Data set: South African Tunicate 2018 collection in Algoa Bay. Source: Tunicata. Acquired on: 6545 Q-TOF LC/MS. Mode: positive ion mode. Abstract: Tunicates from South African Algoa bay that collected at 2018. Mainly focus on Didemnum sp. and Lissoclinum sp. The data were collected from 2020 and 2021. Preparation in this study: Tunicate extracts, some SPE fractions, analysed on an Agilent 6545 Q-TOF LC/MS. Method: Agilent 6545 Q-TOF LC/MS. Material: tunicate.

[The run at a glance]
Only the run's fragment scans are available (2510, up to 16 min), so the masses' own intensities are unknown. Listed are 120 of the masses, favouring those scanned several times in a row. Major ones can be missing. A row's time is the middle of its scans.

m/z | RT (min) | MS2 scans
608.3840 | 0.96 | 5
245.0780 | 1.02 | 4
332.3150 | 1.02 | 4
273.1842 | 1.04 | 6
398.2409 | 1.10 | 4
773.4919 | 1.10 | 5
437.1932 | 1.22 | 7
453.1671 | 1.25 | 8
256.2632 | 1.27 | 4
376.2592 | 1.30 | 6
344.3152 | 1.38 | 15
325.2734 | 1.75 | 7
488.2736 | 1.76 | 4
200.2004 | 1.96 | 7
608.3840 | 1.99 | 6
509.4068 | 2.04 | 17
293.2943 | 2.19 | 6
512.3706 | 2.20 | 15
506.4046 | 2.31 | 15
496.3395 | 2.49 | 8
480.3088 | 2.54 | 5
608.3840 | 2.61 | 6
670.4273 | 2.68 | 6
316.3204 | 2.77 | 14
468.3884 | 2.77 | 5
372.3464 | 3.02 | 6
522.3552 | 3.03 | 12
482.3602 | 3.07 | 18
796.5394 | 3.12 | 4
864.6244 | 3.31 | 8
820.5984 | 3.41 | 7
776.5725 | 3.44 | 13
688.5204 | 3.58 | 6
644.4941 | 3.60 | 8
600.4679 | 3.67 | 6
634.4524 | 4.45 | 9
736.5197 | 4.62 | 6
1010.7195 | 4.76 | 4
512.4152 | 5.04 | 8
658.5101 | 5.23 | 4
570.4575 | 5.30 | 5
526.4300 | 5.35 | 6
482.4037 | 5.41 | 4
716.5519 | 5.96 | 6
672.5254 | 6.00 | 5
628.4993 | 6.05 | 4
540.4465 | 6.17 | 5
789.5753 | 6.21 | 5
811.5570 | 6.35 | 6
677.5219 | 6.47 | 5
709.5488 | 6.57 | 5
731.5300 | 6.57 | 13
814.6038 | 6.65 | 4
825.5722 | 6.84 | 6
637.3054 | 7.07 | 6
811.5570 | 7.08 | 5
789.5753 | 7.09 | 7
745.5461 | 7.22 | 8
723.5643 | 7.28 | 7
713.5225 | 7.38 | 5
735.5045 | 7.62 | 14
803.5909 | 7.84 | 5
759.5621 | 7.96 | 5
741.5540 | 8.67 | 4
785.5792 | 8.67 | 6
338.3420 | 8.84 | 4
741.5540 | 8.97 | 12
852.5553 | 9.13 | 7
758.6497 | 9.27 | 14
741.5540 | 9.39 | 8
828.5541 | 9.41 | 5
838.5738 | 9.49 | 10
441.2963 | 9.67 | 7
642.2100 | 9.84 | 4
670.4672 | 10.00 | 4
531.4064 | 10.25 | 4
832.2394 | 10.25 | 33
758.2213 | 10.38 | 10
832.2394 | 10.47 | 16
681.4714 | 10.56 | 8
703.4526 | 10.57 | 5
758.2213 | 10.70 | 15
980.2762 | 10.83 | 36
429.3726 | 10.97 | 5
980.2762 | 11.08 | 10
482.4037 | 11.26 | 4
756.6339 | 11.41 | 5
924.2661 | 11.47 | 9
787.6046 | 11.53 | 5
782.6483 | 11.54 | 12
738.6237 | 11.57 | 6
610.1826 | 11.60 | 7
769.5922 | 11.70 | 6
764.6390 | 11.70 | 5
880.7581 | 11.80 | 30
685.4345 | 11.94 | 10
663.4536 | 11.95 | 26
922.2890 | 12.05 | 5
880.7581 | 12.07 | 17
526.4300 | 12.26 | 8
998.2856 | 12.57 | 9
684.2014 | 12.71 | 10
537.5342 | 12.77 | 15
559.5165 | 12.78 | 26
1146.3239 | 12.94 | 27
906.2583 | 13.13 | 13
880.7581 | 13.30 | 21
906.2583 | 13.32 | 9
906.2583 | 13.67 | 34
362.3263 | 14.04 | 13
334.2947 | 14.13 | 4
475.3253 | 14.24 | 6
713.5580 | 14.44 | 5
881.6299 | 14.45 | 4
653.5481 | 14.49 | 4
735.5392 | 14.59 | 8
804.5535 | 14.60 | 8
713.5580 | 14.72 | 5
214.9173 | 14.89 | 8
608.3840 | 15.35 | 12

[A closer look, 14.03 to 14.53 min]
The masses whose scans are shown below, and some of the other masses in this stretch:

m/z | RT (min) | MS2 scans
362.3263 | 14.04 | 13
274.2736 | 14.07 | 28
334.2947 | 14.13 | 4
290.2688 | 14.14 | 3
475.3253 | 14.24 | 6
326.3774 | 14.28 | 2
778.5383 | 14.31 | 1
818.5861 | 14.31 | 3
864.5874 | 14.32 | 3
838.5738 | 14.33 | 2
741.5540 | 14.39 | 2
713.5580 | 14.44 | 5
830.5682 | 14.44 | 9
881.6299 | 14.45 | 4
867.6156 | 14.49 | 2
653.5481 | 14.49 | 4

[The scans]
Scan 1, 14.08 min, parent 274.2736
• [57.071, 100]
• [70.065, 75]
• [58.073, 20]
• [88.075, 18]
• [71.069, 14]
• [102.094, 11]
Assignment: Ion formula C16H36NO2+; adduct and structure open.
Annotated peaks:
57.071: C4H9+
70.065: C4H8N+
88.075: C4H10NO+
Candidates, with the chance of each:
16% Lauryldiethanolamine, CCCCCCCCCCCCN(CCO)CCO as [M+H]+
5% 2-[2-ethyldecyl(2-hydroxyethyl)amino]ethanol, CCCCCCCCC(CC)CN(CCO)CCO as [M+H]+
4% Palmitic acid, CCCCCCCCCCCCCCCC(=O)O as [M+NH4]+
75% something else

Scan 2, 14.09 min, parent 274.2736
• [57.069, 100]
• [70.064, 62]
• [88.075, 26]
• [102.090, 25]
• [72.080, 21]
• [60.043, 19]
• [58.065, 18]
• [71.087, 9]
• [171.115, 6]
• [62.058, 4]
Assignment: Ion formula C16H36NO2+; adduct and structure open.
Annotated peaks:
57.069: C4H9+
58.065: C3H8N+
70.064: C4H8N+
72.080: C4H10N+
88.075: C4H10NO+
Candidates, with the chance of each:
16% Lauryldiethanolamine, CCCCCCCCCCCCN(CCO)CCO as [M+H]+
5% 2-[2-ethyldecyl(2-hydroxyethyl)amino]ethanol, CCCCCCCCC(CC)CN(CCO)CCO as [M+H]+
4% Palmitic acid, CCCCCCCCCCCCCCCC(=O)O as [M+NH4]+
75% something else

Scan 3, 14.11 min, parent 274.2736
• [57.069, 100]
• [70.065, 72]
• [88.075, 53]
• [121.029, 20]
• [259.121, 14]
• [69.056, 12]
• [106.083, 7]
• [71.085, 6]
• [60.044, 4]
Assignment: Ion formula C16H36NO2+; adduct and structure open.
Annotated peaks:
57.069: C4H9+
70.065: C4H8N+
71.085: C5H11+
88.075: C4H10NO+
Candidates, with the chance of each:
16% Lauryldiethanolamine, CCCCCCCCCCCCN(CCO)CCO as [M+H]+
5% 2-[2-ethyldecyl(2-hydroxyethyl)amino]ethanol, CCCCCCCCC(CC)CN(CCO)CCO as [M+H]+
4% Palmitic acid, CCCCCCCCCCCCCCCC(=O)O as [M+NH4]+
75% something else

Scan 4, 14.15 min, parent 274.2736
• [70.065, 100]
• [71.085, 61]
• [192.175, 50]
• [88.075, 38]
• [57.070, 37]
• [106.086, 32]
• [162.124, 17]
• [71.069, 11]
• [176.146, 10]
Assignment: Ion formula C16H36NO2+; adduct and structure open.
Annotated peaks:
57.070: C4H9+
71.085: C5H11+

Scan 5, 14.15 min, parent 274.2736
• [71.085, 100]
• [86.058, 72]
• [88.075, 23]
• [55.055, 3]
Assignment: Ion formula C16H36NO2+; adduct and structure open.
Annotated peaks:
71.085: C5H11+
Candidates for C16H32O2 [M+NH4]+, with the chance of each:
32% Palmitic acid, CCCCCCCCCCCCCCCC(=O)O
68% something else

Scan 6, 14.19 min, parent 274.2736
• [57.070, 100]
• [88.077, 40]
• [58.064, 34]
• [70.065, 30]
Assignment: Ion formula C16H36NO2+; adduct and structure open.
Annotated peaks:
57.070: C4H9+

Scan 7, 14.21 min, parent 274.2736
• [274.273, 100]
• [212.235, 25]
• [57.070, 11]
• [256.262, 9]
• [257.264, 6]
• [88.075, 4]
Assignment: Ion formula C16H36NO2+; adduct and structure open.

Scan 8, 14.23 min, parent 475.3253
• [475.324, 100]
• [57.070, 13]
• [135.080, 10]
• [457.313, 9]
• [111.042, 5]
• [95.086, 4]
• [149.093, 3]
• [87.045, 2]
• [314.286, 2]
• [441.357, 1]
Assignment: Precursor loses H2O to 457.313. By mass alone: 95.086 C7H11+, 57.070 C4H9+. Candidate ion formulas, none certain: C24H44N4NaO4+ 0.22.

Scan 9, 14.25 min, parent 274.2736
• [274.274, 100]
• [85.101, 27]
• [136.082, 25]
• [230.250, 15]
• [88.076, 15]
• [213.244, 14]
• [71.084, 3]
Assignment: Ion formula C16H36NO2+; adduct and structure open.
Annotated peaks:
85.101: C6H13+
88.076: C4H10NO+
274.274: precursor

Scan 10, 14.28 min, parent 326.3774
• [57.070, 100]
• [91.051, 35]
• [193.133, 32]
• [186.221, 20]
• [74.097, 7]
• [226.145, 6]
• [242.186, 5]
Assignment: Ion formula C22H48N+; adduct and structure open.
Annotated peaks:
57.070: C4H9+
74.097: C4H12N+
186.221: C12H28N+

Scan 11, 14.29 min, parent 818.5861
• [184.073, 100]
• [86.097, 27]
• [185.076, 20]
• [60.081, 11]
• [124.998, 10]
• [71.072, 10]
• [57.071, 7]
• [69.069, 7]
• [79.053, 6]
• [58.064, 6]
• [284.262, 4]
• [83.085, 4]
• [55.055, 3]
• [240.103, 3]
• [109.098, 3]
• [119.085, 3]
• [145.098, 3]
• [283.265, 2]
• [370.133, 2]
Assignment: A weak lead: PC 36:2;O2, C44H84NO10P, [M+H]+.
Annotated peaks:
58.064: C3H8N+
60.081: C3H10N+
69.069: C5H9+
79.053: C6H7+
86.097: C5H12N+

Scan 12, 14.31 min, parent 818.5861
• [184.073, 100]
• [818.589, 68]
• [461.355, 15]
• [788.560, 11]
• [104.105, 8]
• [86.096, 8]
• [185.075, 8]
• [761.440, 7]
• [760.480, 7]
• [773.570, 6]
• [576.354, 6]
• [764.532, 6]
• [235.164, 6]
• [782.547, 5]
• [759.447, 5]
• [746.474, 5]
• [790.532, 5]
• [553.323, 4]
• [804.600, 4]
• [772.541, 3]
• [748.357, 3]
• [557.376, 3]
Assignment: A weak lead: PC 36:2;O2, C44H84NO10P, [M+H]+. This scan alone may not settle the call.
Annotated peaks:
86.096: C5H12N+
773.570: C43H82O9P+ (CH3NO lost)
788.560: C43H81O10P+•
818.589: precursor

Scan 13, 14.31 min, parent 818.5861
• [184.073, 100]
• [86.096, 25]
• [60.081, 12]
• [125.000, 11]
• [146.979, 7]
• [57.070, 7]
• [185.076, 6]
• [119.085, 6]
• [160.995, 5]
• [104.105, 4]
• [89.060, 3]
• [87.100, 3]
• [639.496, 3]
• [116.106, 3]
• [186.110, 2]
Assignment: A weak lead: PC 36:2;O2, C44H84NO10P, [M+H]+.
Annotated peaks:
57.070: C4H9+
60.081: C3H10N+
86.096: C5H12N+
119.085: C9H11+
125.000: C2H6O4P+

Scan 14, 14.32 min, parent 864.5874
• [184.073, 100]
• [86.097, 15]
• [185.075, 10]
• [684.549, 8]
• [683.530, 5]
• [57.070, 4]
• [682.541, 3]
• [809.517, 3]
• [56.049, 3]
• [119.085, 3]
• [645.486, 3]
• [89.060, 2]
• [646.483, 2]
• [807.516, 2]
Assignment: Ion formula probably C45H89KNNaO8P+. This ion alone may not settle the call.
Annotated peaks:
86.097: C5H12N+

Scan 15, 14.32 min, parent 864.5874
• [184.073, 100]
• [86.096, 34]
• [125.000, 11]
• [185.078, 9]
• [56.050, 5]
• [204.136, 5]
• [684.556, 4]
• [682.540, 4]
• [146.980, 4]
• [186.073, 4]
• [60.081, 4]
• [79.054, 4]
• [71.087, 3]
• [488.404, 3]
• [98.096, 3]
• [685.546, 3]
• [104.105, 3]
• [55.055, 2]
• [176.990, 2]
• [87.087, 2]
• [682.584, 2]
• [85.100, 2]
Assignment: Ion formula probably C45H89KNNaO8P+. This ion alone may not settle the call.
Annotated peaks:
56.050: C3H6N+
86.096: C5H12N+
204.136: C11H19NNaO+

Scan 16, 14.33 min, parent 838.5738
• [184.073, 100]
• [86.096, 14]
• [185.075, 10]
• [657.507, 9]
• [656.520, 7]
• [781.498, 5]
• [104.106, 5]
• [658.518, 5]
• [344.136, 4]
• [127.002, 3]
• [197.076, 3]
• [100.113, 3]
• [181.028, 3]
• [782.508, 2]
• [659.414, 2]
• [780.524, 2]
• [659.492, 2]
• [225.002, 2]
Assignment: Ion formula probably C50H81NO7P+. This ion alone may not settle the call.
Annotated peaks:
86.096: C5H12N+
104.106: C5H14NO+
656.520: C48H66N+

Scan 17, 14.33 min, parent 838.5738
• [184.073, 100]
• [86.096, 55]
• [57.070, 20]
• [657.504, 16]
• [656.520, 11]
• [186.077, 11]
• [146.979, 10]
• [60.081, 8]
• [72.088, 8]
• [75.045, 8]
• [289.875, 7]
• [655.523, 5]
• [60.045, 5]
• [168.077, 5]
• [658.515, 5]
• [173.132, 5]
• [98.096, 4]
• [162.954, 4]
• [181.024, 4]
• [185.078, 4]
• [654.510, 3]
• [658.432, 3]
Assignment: A weak lead: PC 42:9, C50H82NO8P, [M+H-H2O]+.
Annotated peaks:
57.070: C4H9+
60.045: C2H6NO+
60.081: C3H10N+
86.096: C5H12N+
98.096: C6H12N+
173.132: C13H17+
658.515: C37H73NO6P+

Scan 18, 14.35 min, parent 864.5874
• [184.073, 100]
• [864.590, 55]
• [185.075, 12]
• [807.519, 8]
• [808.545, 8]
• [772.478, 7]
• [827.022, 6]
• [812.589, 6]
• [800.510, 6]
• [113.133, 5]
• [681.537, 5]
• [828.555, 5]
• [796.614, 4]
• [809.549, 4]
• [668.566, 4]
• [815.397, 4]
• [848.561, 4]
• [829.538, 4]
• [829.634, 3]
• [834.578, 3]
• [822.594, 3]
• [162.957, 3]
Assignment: Ion formula probably C45H89KNNaO8P+. This ion alone may not settle the call.
Annotated peaks:
113.133: C8H17+
809.549: C44H83KO8P+
864.590: precursor

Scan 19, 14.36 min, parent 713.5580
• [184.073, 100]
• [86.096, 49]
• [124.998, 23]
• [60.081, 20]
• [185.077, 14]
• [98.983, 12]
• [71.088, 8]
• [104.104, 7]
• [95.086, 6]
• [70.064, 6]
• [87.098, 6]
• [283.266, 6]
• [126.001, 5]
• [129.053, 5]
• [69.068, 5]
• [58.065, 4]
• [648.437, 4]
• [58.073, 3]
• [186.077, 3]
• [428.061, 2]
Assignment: Ion formula probably C40H78N2O6P+.
Annotated peaks:
58.065: C3H8N+
60.081: C3H10N+
86.096: C5H12N+
95.086: C7H11+
98.983: H4O4P+
124.998: C4HN2O3+

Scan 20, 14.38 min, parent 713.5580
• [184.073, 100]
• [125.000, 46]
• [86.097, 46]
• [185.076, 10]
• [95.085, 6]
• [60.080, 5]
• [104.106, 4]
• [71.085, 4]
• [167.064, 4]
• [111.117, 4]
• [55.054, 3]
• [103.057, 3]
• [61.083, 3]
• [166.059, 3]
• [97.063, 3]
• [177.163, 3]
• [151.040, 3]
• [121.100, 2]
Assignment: Ion formula probably C40H78N2O6P+.
Annotated peaks:
60.080: C3H10N+
71.085: C5H11+
86.097: C5H12N+
95.085: C7H11+
104.106: C5H14NO+
125.000: C2H6O4P+

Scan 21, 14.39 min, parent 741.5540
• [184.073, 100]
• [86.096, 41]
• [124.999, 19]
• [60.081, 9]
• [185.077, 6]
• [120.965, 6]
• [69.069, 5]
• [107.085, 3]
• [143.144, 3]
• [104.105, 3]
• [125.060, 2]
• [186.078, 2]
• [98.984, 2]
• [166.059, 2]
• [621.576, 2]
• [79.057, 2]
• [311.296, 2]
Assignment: Ion formula probably C39H79N2NaO7P+.
Annotated peaks:
60.081: C3H10N+
69.069: C5H9+
86.096: C5H12N+

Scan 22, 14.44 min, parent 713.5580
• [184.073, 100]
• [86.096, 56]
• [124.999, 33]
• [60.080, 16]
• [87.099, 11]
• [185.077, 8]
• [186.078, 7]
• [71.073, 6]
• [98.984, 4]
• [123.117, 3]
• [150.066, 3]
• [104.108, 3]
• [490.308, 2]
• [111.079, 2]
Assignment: Ion formula probably C40H78N2O6P+.
Annotated peaks:
60.080: C3H10N+
86.096: C5H12N+
98.984: H4O4P+
124.999: C2H6O4P+

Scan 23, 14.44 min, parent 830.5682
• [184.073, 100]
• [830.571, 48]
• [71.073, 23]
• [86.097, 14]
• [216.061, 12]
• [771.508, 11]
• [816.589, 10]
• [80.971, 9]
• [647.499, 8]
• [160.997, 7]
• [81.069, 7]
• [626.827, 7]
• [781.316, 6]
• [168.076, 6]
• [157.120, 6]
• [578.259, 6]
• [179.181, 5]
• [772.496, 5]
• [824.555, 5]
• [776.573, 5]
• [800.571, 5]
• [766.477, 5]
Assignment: PC 40:8, C48H80NO8P, [M+H]+; phosphatidylcholine by its class-specific fragments.
Annotated peaks:
81.069: C6H9+
86.097: C5H12N+
647.499: C36H72O7P+
830.571: precursor

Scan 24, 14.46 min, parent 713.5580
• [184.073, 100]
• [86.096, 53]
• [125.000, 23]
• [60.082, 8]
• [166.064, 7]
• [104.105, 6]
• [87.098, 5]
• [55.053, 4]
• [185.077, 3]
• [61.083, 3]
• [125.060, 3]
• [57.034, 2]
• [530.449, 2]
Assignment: Ion formula probably C40H78N2O6P+.
Annotated peaks:
60.082: C3H10N+
86.096: C5H12N+
125.000: C2H6O4P+
166.064: C12H8N+

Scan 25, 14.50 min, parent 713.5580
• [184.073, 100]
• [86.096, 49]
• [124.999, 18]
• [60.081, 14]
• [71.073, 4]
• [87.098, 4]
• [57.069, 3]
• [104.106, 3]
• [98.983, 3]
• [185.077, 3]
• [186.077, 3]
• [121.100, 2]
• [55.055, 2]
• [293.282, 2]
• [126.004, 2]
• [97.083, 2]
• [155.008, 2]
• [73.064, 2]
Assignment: Ion formula probably C40H78N2O6P+.
Annotated peaks:
60.081: C3H10N+
86.096: C5H12N+
124.999: C2H6O4P+

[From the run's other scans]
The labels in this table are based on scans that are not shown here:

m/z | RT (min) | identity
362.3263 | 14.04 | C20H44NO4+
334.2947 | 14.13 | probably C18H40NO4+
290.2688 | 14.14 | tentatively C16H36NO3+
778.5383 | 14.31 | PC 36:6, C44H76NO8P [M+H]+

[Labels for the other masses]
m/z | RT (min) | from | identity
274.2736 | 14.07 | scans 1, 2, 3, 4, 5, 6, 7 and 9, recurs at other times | C16H36NO2+ (perhaps background, or a peak's tail)
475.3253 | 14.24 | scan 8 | unknown
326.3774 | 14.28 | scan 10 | C22H48N+
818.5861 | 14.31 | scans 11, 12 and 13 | tentatively PC 36:2;O2, C44H84NO10P [M+H]+
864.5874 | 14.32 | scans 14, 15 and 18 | tentatively C45H89KNNaO8P+
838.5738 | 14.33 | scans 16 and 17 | tentatively PC 42:9, C50H82NO8P [M+H-H2O]+
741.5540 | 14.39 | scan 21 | tentatively C39H79N2NaO7P+
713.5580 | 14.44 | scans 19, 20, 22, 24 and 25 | tentatively C40H78N2O6P+
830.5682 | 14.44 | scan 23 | PC 40:8, C48H80NO8P [M+H]+
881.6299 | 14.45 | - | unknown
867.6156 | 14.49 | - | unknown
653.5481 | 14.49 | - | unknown